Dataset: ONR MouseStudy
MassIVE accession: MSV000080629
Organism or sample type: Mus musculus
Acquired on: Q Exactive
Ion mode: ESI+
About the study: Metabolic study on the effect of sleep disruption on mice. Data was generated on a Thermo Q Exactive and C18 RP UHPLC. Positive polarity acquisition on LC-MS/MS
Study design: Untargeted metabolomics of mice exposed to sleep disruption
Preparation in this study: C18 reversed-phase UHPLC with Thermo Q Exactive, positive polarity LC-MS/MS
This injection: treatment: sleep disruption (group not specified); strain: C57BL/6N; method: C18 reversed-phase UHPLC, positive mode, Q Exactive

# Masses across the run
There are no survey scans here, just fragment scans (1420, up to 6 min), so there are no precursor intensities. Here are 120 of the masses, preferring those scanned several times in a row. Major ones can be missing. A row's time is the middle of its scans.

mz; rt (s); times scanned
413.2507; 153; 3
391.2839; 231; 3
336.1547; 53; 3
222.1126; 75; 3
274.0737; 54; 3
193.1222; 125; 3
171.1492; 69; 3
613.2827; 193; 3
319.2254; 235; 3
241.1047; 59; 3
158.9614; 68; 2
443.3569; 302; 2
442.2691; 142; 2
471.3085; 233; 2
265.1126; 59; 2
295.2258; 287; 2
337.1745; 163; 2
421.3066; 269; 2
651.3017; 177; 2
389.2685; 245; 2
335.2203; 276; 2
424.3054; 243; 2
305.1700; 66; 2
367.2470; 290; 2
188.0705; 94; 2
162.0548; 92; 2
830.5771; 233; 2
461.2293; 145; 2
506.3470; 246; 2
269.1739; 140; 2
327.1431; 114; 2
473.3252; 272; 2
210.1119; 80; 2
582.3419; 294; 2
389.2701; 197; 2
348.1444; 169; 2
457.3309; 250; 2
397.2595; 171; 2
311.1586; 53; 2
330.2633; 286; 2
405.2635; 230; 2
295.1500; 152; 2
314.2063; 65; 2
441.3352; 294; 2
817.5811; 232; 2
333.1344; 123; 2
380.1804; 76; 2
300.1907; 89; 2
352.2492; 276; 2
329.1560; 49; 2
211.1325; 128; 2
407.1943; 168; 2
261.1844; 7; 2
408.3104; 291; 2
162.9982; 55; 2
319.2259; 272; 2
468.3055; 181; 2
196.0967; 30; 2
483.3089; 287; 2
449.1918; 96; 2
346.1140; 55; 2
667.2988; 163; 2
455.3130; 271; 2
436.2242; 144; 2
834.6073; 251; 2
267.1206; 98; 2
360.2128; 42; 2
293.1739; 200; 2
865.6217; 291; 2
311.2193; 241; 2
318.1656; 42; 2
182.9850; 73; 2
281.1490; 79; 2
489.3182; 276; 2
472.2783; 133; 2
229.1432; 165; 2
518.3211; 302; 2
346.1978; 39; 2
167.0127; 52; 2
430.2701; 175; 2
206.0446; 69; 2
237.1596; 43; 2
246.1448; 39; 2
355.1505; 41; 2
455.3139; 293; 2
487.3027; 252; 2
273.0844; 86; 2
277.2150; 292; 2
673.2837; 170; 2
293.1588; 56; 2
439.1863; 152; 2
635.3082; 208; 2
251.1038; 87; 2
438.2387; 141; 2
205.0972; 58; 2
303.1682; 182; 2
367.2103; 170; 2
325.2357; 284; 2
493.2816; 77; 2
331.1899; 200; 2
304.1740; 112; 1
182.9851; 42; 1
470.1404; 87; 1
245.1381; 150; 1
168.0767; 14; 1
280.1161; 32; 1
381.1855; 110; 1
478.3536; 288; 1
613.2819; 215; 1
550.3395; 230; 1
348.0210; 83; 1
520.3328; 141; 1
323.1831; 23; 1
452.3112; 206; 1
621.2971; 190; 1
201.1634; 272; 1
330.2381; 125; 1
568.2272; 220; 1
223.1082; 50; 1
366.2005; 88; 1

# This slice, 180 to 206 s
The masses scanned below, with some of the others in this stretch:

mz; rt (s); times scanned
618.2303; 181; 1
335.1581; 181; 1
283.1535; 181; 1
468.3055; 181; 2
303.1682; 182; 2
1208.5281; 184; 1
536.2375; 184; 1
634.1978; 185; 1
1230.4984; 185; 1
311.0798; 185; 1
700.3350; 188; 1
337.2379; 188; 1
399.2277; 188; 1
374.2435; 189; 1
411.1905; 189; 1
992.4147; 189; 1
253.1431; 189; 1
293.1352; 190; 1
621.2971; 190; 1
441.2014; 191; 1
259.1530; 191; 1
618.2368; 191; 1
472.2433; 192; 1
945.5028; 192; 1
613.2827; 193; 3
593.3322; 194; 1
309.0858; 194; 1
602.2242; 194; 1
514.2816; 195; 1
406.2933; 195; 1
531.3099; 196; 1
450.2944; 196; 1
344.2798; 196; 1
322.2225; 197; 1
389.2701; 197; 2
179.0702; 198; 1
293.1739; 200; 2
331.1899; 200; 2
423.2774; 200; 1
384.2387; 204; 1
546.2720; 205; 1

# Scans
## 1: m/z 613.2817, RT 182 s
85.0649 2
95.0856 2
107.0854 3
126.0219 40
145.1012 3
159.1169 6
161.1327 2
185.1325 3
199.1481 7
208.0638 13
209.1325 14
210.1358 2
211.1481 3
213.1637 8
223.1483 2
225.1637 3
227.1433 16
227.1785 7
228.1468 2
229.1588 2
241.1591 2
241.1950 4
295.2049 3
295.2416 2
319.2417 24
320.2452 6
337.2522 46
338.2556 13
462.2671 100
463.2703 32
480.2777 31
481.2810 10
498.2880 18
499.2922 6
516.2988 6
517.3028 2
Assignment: [M+NH4]+ of C26H45NO10S2; a weak lead is 3-Sulfocholyltaurine, CC(CCC(=O)NCCS(=O)(=O)O)C1CCC2C3C(O)CC4CC(OS(=O)(=O)O)CCC4(C)C3CC(O)C12C or something close to it. Estimated probability 0.52. Likely class: Steroids and steroid derivatives.
Possible structures for C26H45NO10S2 [M+NH4]+ (probability): 3-Sulfocholyltaurine, CC(CCC(=O)NCCS(=O)(=O)O)C1CCC2C3C(O)CC4CC(OS(=O)(=O)O)CCC4(C)C3CC(O)C12C, p=0.28 | CC(CCC(=O)NCCS(=O)(=O)O)C1CCC2C3C(OS(=O)(=O)O)CC4CC(O)CCC4(C)C3CC(O)C12C, p=0.14 | CC(CCC(=O)NCCS(=O)(=O)O)C1CCC2C3C(O)CC4CC(O)CCC4(C)C3CC(OS(=O)(=O)O)C12C (in silico), p=0.03 | something else, p=0.55
Assigned peaks: 516.2988 C26H46NO7S+ (loss of H3NO3S) | 480.2777 C22H42NO10+ | 462.2671 C22H40NO9+ | 227.1785 C17H23+ | 227.1433 C16H19O+ | 213.1637 C16H21+ | 208.0638 C7H14NO4S+ | 199.1481 C15H19+ | 159.1169 C12H15+ | 126.0219 C2H8NO3S+

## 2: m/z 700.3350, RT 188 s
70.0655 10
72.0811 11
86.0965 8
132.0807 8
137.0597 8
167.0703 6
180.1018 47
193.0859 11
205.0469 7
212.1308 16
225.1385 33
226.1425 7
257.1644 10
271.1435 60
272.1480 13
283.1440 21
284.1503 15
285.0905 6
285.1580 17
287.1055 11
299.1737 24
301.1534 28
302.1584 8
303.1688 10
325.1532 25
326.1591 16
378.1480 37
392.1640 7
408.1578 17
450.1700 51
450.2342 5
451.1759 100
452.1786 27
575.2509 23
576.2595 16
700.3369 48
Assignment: Low-mass fragments fit 132.0807 C9H10N+, 86.0965 C5H12N+, 72.0811 C4H10N+, 70.0655 C4H8N+. No confident formula. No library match.

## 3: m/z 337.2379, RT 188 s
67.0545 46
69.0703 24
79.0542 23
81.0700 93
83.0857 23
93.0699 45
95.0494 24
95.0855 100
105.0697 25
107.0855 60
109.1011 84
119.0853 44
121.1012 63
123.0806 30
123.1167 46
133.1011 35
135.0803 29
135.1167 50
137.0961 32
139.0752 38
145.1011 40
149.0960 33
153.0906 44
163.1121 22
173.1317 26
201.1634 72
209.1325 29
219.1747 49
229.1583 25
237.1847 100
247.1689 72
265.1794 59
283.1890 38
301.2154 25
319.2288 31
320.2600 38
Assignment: Ion formula C20H33O4+; adduct and structure open. Estimated probability 1.00.
Assigned peaks: 301.2154 C20H29O2+ (loss of 2 H2O) | 283.1890 C16H27O4+ (loss of C4H6) | 265.1794 C16H25O3+ (loss of C4H8O) | 247.1689 C16H23O2+ (loss of C4H10O2) | 237.1847 C15H25O2+ | 219.1747 C15H23O+ | 201.1634 C15H21+ | 173.1317 C13H17+ | 163.1121 C11H15O+ | 153.0906 C9H13O2+ | 149.0960 C10H13O+ | 145.1011 C11H13+ | 139.0752 C8H11O2+ | 137.0961 C9H13O+ | 135.1167 C10H15+ | 135.0803 C9H11O+ | 133.1011 C10H13+ | 123.1167 C9H15+ | 123.0806 C8H11O+ | 119.0853 C9H11+ | 109.1011 C8H13+ | 107.0855 C8H11+ | 105.0697 C8H9+ | 95.0855 C7H11+ | 95.0494 C6H7O+ | 93.0699 C7H9+ | 83.0857 C6H11+ | 81.0700 C6H9+ | 79.0542 C6H7+ | 69.0703 C5H9+ | 67.0545 C5H7+

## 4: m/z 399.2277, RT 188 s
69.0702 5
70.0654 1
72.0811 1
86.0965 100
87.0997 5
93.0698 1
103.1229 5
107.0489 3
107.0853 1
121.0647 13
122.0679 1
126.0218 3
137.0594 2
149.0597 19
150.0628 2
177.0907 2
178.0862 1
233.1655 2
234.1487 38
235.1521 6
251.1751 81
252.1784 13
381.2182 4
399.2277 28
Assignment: Ion C23H31N2O4+, likely [M+H]+ of C23H30N2O4; structure open. Estimated probability 0.99. Likely class: Phenols.
Assigned peaks: 399.2277 C23H31N2O4+ (precursor) | 251.1751 C14H23N2O2+ | 234.1487 C14H20NO2+ | 149.0597 C9H9O2+ | 121.0647 C8H9O+ | 103.1229 C5H15N2+ | 86.0965 C5H12N+ | 69.0702 C5H9+

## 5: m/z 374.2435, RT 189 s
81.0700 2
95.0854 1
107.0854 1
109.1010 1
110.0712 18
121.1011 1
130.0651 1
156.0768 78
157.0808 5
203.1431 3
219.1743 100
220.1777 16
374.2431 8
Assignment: Ion C21H32N3O3+, likely [M+H]+ of C21H31N3O3; structure open. Estimated probability 0.98. Likely class: Carboxylic acids and derivatives.
Possible structures for C21H31N3O3 [M+H]+ (probability): CC(C)(C)c1cc(CNC(Cc2cnc[nH]2)C(=O)O)cc(C(C)(C)C)c1O (in silico), p=0.20 | something else, p=0.80
Assigned peaks: 374.2431 C21H32N3O3+ (precursor) | 219.1743 C15H23O+ | 156.0768 C6H10N3O2+ | 110.0712 C5H8N3+

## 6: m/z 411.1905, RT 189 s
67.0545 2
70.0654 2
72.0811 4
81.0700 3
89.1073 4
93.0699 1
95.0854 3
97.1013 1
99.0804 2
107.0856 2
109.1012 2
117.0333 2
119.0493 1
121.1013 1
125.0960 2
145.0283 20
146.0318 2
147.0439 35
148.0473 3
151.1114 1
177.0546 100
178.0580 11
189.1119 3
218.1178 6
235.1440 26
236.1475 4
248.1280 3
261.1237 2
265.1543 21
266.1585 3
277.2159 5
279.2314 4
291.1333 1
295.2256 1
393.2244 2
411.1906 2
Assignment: [M+H]+ of C23H26N2O5, probably COc1cc(C=CC(=O)NCCCCNC(=O)C=Cc2ccc(O)cc2)ccc1O. Estimated probability 0.72.
Possible structures for C23H26N2O5 [M+H]+ (probability): COc1cc(C=CC(=O)NCCCCNC(=O)C=Cc2ccc(O)cc2)ccc1O, p=0.72 | Coumaroyl feruloylputrescine, COc1cc(C=CC(=O)N(CCCCN)C(=O)C=Cc2ccc(O)cc2)ccc1O, p=0.04 | something else, p=0.24
Assigned peaks: 411.1906 C23H27N2O5+ (precursor) | 265.1543 C14H21N2O3+ | 235.1440 C13H19N2O2+ | 218.1178 C13H16NO2+ | 177.0546 C10H9O3+ feruloyl acylium | 147.0439 C9H7O2+ coumaroyl acylium | 145.0283 C9H5O2+

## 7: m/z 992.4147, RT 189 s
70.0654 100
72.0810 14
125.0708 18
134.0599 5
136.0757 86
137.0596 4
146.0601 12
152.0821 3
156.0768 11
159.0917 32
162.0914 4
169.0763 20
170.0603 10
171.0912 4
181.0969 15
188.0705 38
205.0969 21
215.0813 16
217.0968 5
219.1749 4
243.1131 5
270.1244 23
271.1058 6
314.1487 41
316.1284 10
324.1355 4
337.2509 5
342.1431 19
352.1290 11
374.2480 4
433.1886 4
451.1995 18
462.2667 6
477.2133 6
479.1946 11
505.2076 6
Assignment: [M+H]+ of C50H57N9O13: Legumenin, CC(C)C1NC(=O)C2NC(=O)C(Cc3ccc(O)cc3)NC(=O)C3CCCN3C(=O)C3CC(Oc4ccc(cc4)CC(NC1=O)C(=O)NC(C(C)O)C(=O)NC(C(=O)O)Cc1cn2c2ccccc12)C(=O)N3, or an isomer much like it. Estimated probability 0.92.
Possible structures for C50H57N9O13 [M+H]+ (probability): Legumenin, CC(C)C1NC(=O)C2NC(=O)C(Cc3ccc(O)cc3)NC(=O)C3CCCN3C(=O)C3CC(Oc4ccc(cc4)CC(NC1=O)C(=O)NC(C(C)O)C(=O)NC(C(=O)O)Cc1cn2c2ccccc12)C(=O)N3, p=0.39 | something else, p=0.61
Assigned peaks: 271.1058 C11H11N8O+ | 270.1244 C15H16N3O2+ | 243.1131 C14H15N2O2+ | 219.1749 C15H23O+ | 217.0968 C12H13N2O2+ | 215.0813 C12H11N2O2+ | 205.0969 C11H13N2O2+ | 188.0705 C11H10NO2+ | 181.0969 C9H13N2O2+ | 171.0912 C11H11N2+ | 170.0603 C11H8NO+ | 169.0763 C11H9N2+ | 159.0917 C10H11N2+ | 156.0768 C6H10N3O2+ | 146.0601 C9H8NO+ | 136.0757 C8H10NO+ | 134.0599 C8H8NO+ | 125.0708 C6H9N2O+ | 72.0810 C4H10N+ | 70.0654 C4H8N+

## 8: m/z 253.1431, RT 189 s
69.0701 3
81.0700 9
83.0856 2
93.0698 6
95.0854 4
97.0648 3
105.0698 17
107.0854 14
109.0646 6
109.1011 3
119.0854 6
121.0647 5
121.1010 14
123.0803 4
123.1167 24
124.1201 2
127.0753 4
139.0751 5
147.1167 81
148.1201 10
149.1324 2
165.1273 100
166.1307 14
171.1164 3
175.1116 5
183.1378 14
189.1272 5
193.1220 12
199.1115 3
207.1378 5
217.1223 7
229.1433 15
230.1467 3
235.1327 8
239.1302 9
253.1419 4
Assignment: Ion formula C14H21O4+; adduct and structure open. Estimated probability 0.99.
Assigned peaks: 253.1419 C14H21O4+ (precursor) | 235.1327 C14H19O3+ (loss of H2O) | 217.1223 C14H17O2+ (loss of 2 H2O) | 207.1378 C13H19O2+ (loss of CH2O2) | 193.1220 C12H17O2+ (loss of C2H4O2) | 189.1272 C13H17O+ (loss of CH2O2 + H2O) | 183.1378 C11H19O2+ (loss of C3H2O2) | 175.1116 C12H15O+ (loss of C2H6O3) | 165.1273 C11H17O+ (loss of C3H4O3) | 147.1167 C11H15+ | 139.0751 C8H11O2+ | 127.0753 C7H11O2+ | 123.1167 C9H15+ | 123.0803 C8H11O+ | 121.0647 C8H9O+ | 119.0854 C9H11+ | 109.0646 C7H9O+ | 107.0854 C8H11+ | 105.0698 C8H9+ | 95.0854 C7H11+ | 93.0698 C7H9+ | 81.0700 C6H9+

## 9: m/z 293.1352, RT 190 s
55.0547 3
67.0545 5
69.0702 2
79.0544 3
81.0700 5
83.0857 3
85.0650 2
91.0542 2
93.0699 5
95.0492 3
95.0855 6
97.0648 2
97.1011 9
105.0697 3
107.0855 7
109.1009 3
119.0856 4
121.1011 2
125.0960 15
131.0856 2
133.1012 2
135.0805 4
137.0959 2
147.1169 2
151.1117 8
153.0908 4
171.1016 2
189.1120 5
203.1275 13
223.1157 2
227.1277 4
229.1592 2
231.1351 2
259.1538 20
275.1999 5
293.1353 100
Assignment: Ion formula probably C14H22NaO5+. A better scan would help confirm this. Estimated probability 0.72.
Assigned peaks: 293.1353 C14H22NaO5+ (precursor) | 231.1351 C13H20NaO2+ (loss of CH2O3) | 227.1277 C12H19O4+ (loss of C2H3NaO) | 203.1275 C10H19O4+ (loss of C4H3NaO) | 189.1120 C9H17O4+ | 171.1016 C9H15O3+ | 153.0908 C9H13O2+ | 151.1117 C10H15O+ | 147.1169 C11H15+ | 137.0959 C9H13O+ | 135.0805 C9H11O+ | 133.1012 C10H13+ | 131.0856 C10H11+ | 125.0960 C8H13O+ | 119.0856 C9H11+ | 109.1009 C8H13+ | 107.0855 C8H11+ | 105.0697 C8H9+ | 97.1011 C7H13+ | 97.0648 C6H9O+ | 95.0855 C7H11+ | 95.0492 C6H7O+ | 93.0699 C7H9+ | 91.0542 C7H7+ | 85.0650 C5H9O+ | 83.0857 C6H11+ | 81.0700 C6H9+ | 79.0544 C6H7+ | 69.0702 C5H9+ | 67.0545 C5H7+ | 55.0547 C4H7+

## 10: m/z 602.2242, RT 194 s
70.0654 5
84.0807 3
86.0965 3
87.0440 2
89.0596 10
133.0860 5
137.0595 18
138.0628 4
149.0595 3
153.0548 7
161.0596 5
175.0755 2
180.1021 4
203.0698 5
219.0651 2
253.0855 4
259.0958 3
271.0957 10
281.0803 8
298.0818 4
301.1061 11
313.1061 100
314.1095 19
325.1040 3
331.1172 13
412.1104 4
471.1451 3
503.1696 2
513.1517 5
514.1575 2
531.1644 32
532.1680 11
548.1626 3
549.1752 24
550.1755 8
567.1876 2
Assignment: Ion formula probably C30H36NO12+. A better scan would help confirm this. Estimated probability 0.56.
Assigned peaks: 549.1752 C30H29O10+ (loss of 2 H2O + NH3) | 531.1644 C30H27O9+ | 513.1517 C30H25O8+ | 331.1172 C18H19O6+ | 313.1061 C18H17O5+ | 301.1061 C17H17O5+ | 281.0803 C17H13O4+ | 271.0957 C16H15O4+ | 203.0698 C12H11O3+ | 161.0596 C10H9O2+ | 153.0548 C8H9O3+ | 137.0595 C8H9O2+ | 133.0860 C6H13O3+ | 89.0596 C4H9O2+

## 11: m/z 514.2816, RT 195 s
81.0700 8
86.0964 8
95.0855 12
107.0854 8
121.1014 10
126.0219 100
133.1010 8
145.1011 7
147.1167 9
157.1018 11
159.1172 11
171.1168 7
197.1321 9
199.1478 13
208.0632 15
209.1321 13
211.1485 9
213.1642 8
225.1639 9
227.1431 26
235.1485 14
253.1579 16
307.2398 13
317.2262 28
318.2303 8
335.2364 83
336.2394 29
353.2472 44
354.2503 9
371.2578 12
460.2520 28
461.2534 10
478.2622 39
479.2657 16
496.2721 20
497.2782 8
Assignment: Ion C26H44NO7S+, likely [M+H]+ of C26H43NO7S; structure open. Estimated probability 0.91. Likely class: Steroids and steroid derivatives.
Possible structures for C26H43NO7S [M+H]+ (probability): 7-oxo-taurodeoxycholate, CC(CCC(=O)NCCS(=O)(=O)O)C1CCC2C3C(=O)CC4CC(O)CCC4(C)C3CC(O)C12C, p=0.07 | CC(CCC(=O)NCCS(=O)(=O)O)C1CCC2C3C(=O)C(O)C4CC(O)CCC4(C)C3CCC12C (in silico), p=0.06 | something else, p=0.87
Assigned peaks: 496.2721 C26H42NO6S+ (loss of H2O) | 478.2622 C26H40NO5S+ (loss of 2 H2O) | 460.2520 C26H38NO4S+ (loss of 3 H2O) | 371.2578 C24H35O3+ | 353.2472 C24H33O2+ | 335.2364 C24H31O+ | 317.2262 C24H29+ | 253.1579 C18H21O+ | 235.1485 C18H19+ | 227.1431 C16H19O+ | 225.1639 C17H21+ | 213.1642 C16H21+ | 211.1485 C16H19+ | 209.1321 C16H17+ | 208.0632 C7H14NO4S+ | 199.1478 C15H19+ | 197.1321 C15H17+ | 171.1168 C13H15+ | 159.1172 C12H15+ | 157.1018 C12H13+ | 147.1167 C11H15+ | 145.1011 C11H13+ | 133.1010 C10H13+ | 126.0219 C2H8NO3S+ | 107.0854 C8H11+ | 95.0855 C7H11+ | 86.0964 C5H12N+ | 81.0700 C6H9+

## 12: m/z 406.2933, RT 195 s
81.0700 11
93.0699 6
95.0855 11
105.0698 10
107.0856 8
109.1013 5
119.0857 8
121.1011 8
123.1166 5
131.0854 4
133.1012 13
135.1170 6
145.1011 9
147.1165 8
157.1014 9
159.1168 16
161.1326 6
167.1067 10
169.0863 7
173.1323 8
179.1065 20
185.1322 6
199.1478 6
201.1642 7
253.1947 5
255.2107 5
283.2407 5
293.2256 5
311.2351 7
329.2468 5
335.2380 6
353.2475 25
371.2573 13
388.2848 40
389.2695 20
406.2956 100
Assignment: Ion formula probably C24H40NO4+. Estimated probability 0.89. Likely class: Steroids and steroid derivatives.
Assigned peaks: 406.2956 C24H40NO4+ (precursor) | 389.2695 C24H37O4+ (loss of NH3) | 388.2848 C24H38NO3+ (loss of H2O) | 371.2573 C24H35O3+ (loss of H2O + NH3) | 353.2475 C24H33O2+ (loss of 2 H2O + NH3) | 335.2380 C24H31O+ | 329.2468 C22H33O2+ (loss of C2H7NO2) | 311.2351 C22H31O+ | 293.2256 C22H29+ | 283.2407 C21H31+ | 255.2107 C19H27+ | 201.1642 C15H21+ | 199.1478 C15H19+ | 185.1322 C14H17+ | 179.1065 C11H15O2+ | 173.1323 C13H17+ | 169.0863 C9H13O3+ | 167.1067 C10H15O2+ | 161.1326 C12H17+ | 159.1168 C12H15+ | 157.1014 C12H13+ | 147.1165 C11H15+ | 145.1011 C11H13+ | 135.1170 C10H15+ | 133.1012 C10H13+ | 131.0854 C10H11+ | 123.1166 C9H15+ | 119.0857 C9H11+ | 109.1013 C8H13+ | 107.0856 C8H11+ | 105.0698 C8H9+ | 95.0855 C7H11+ | 93.0699 C7H9+ | 81.0700 C6H9+

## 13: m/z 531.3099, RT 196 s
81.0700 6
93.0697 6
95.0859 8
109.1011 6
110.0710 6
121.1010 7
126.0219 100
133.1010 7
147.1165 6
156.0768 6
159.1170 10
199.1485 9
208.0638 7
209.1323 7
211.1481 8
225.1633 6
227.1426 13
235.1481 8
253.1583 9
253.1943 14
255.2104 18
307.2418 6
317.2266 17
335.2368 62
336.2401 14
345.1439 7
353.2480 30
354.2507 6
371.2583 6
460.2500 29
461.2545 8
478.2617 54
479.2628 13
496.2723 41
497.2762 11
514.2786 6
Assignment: Elutes with scan 11, and together they fit one molecule, C26H43NO7S, as [M+H]+ there and [M+NH4]+ here. That would make the ion C26H47N2O7S+.
Possible structures for C26H43NO7S [M+NH4]+ (probability): CC(CCC(=O)NCCS(=O)(=O)O)C1CCC2C3C(=O)C(O)C4CC(O)CCC4(C)C3CCC12C (in silico), p=0.14 | something else, p=0.86
Assigned peaks: 496.2723 C26H42NO6S+ (loss of H2O + NH3) | 478.2617 C26H40NO5S+ (loss of 2 H2O + NH3) | 460.2500 C26H38NO4S+ | 371.2583 C24H35O3+ | 255.2104 C19H27+ | 253.1943 C19H25+ | 227.1426 C16H19O+ | 225.1633 C17H21+ | 211.1481 C16H19+ | 208.0638 C7H14NO4S+ | 199.1485 C15H19+ | 159.1170 C12H15+ | 147.1165 C11H15+ | 133.1010 C10H13+ | 126.0219 C2H8NO3S+ | 109.1011 C8H13+ | 95.0859 C7H11+ | 93.0697 C7H9+ | 81.0700 C6H9+

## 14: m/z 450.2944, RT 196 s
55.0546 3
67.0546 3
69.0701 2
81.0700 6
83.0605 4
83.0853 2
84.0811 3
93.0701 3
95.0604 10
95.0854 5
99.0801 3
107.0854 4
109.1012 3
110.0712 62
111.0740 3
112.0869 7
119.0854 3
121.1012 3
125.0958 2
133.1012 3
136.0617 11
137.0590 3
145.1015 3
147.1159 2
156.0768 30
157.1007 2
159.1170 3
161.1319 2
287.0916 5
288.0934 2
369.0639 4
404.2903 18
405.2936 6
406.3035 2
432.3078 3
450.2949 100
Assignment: Ion C24H40N3O5+, likely [M+H]+ of C24H39N3O5; structure open. Estimated probability 0.74. Likely class: Carboxylic acids and derivatives.
Assigned peaks: 450.2949 C24H40N3O5+ (precursor) | 404.2903 C23H38N3O3+ (loss of CH2O2) | 159.1170 C12H15+ | 156.0768 C6H10N3O2+ | 145.1015 C11H13+ | 137.0590 C8H9O2+ | 133.1012 C10H13+ | 119.0854 C9H11+ | 112.0869 C5H10N3+ | 110.0712 C5H8N3+ | 109.1012 C8H13+ | 107.0854 C8H11+ | 99.0801 C6H11O+ | 95.0854 C7H11+ | 95.0604 C5H7N2+ | 93.0701 C7H9+ | 84.0811 C5H10N+ | 83.0605 C4H7N2+ | 81.0700 C6H9+ | 67.0546 C5H7+ | 55.0546 C4H7+

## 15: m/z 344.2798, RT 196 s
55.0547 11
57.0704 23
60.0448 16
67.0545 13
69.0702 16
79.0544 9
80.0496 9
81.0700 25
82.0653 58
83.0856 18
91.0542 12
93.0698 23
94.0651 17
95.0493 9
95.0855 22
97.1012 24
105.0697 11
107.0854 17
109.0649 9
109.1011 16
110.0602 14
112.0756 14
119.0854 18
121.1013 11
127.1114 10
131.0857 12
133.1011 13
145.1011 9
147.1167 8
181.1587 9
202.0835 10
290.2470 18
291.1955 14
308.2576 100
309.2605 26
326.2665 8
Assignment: Ion formula C19H38NO4+; adduct and structure open. Estimated probability 0.98.
Assigned peaks: 308.2576 C19H34NO2+ (loss of 2 H2O) | 290.2470 C19H32NO+ (loss of 3 H2O) | 181.1587 C12H21O+ | 147.1167 C11H15+ | 145.1011 C11H13+ | 133.1011 C10H13+ | 131.0857 C10H11+ | 127.1114 C8H15O+ | 119.0854 C9H11+ | 112.0756 C6H10NO+ | 110.0602 C6H8NO+ | 109.1011 C8H13+ | 109.0649 C7H9O+ | 107.0854 C8H11+ | 105.0697 C8H9+ | 97.1012 C7H13+ | 95.0855 C7H11+ | 95.0493 C6H7O+ | 94.0651 C6H8N+ | 93.0698 C7H9+ | 91.0542 C7H7+ | 83.0856 C6H11+ | 82.0653 C5H8N+ | 81.0700 C6H9+ | 80.0496 C5H6N+ | 79.0544 C6H7+ | 69.0702 C5H9+ | 67.0545 C5H7+ | 60.0448 C2H6NO+ | 57.0704 C4H9+ | 55.0547 C4H7+

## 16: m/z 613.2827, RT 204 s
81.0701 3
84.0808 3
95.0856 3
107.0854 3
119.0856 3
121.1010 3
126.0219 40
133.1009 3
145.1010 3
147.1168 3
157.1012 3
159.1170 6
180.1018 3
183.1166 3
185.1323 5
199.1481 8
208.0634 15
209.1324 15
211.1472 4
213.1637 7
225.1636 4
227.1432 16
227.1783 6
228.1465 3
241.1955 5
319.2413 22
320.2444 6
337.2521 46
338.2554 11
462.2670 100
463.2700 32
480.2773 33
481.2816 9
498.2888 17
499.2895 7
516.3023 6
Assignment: [M+NH4]+ of C26H45NO10S2; a weak lead is 3-Sulfocholyltaurine, CC(CCC(=O)NCCS(=O)(=O)O)C1CCC2C3C(O)CC4CC(OS(=O)(=O)O)CCC4(C)C3CC(O)C12C or something close to it. Estimated probability 0.52. Likely class: Steroids and steroid derivatives.
Possible structures for C26H45NO10S2 [M+NH4]+ (probability): 3-Sulfocholyltaurine, CC(CCC(=O)NCCS(=O)(=O)O)C1CCC2C3C(O)CC4CC(OS(=O)(=O)O)CCC4(C)C3CC(O)C12C, p=0.28 | CC(CCC(=O)NCCS(=O)(=O)O)C1CCC2C3C(OS(=O)(=O)O)CC4CC(O)CCC4(C)C3CC(O)C12C, p=0.14 | CC(CCC(=O)NCCS(=O)(=O)O)C1CCC2C3C(O)CC4CC(O)CCC4(C)C3CC(OS(=O)(=O)O)C12C (in silico), p=0.03 | something else, p=0.55
Assigned peaks: 498.2888 C23H48NO6S2+ | 480.2773 C22H42NO10+ | 462.2670 C22H40NO9+ | 241.1955 C18H25+ | 227.1783 C17H23+ | 227.1432 C16H19O+ | 213.1637 C16H21+ | 208.0634 C7H14NO4S+ | 199.1481 C15H19+ | 185.1323 C14H17+ | 159.1170 C12H15+ | 126.0219 C2H8NO3S+

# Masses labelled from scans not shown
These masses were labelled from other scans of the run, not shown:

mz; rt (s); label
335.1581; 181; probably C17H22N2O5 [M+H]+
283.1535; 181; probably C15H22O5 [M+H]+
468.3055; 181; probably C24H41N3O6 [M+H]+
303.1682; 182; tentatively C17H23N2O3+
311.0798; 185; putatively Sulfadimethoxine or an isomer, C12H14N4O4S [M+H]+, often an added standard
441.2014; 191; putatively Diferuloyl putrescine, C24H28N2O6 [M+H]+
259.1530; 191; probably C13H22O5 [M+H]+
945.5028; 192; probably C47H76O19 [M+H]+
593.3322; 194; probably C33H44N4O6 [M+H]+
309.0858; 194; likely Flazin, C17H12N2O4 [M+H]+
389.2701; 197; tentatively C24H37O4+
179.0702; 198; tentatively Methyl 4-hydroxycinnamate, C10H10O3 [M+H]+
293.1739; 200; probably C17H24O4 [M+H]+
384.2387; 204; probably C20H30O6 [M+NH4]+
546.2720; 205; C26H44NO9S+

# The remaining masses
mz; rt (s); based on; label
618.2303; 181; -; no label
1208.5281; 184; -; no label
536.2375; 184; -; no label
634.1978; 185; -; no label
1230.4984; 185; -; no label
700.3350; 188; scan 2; no label
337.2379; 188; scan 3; C20H33O4+
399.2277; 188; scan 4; probably C23H30N2O4 [M+H]+
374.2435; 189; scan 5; probably C21H31N3O3 [M+H]+
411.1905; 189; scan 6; likely COc1cc(C=CC(=O)NCCCCNC(=O)C=Cc2ccc(O)cc2)ccc1O, C23H26N2O5 [M+H]+
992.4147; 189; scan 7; Legumenin or an isomer, C50H57N9O13 [M+H]+
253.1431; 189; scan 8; C14H21O4+
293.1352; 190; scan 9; tentatively C14H22NaO5+
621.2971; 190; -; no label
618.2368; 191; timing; probably [M+Na]+ of the molecule that gives 613.2827 (tentatively 3-Sulfocholyltaurine or an isomer)
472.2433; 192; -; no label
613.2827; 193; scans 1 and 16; tentatively 3-Sulfocholyltaurine or an isomer, C26H45NO10S2 [M+NH4]+
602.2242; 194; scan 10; tentatively C30H36NO12+
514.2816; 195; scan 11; probably C26H43NO7S [M+H]+
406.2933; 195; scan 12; tentatively C24H40NO4+
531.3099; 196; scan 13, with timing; probably [M+NH4]+ of the molecule that gives 514.2816 (C26H43NO7S)
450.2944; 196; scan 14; probably C24H39N3O5 [M+H]+
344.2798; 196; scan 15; C19H38NO4+
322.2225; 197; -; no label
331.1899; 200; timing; probably [M+H-2H2O]+ of the molecule that gives 384.2387 (C20H30O6)
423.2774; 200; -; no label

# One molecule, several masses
- At 193 s, 2 masses probably come from one molecule, tentatively 3-Sulfocholyltaurine or an isomer (C26H45NO10S2): 613.2827 [M+NH4]+ and 618.2368 [M+Na]+.
- At 195 s, 2 masses probably come from one molecule, C26H43NO7S: 514.2816 [M+H]+ and 531.3099 [M+NH4]+.
- At 204 s, 2 masses probably come from one molecule, C20H30O6: 384.2387 [M+NH4]+ and 331.1899 [M+H-2H2O]+.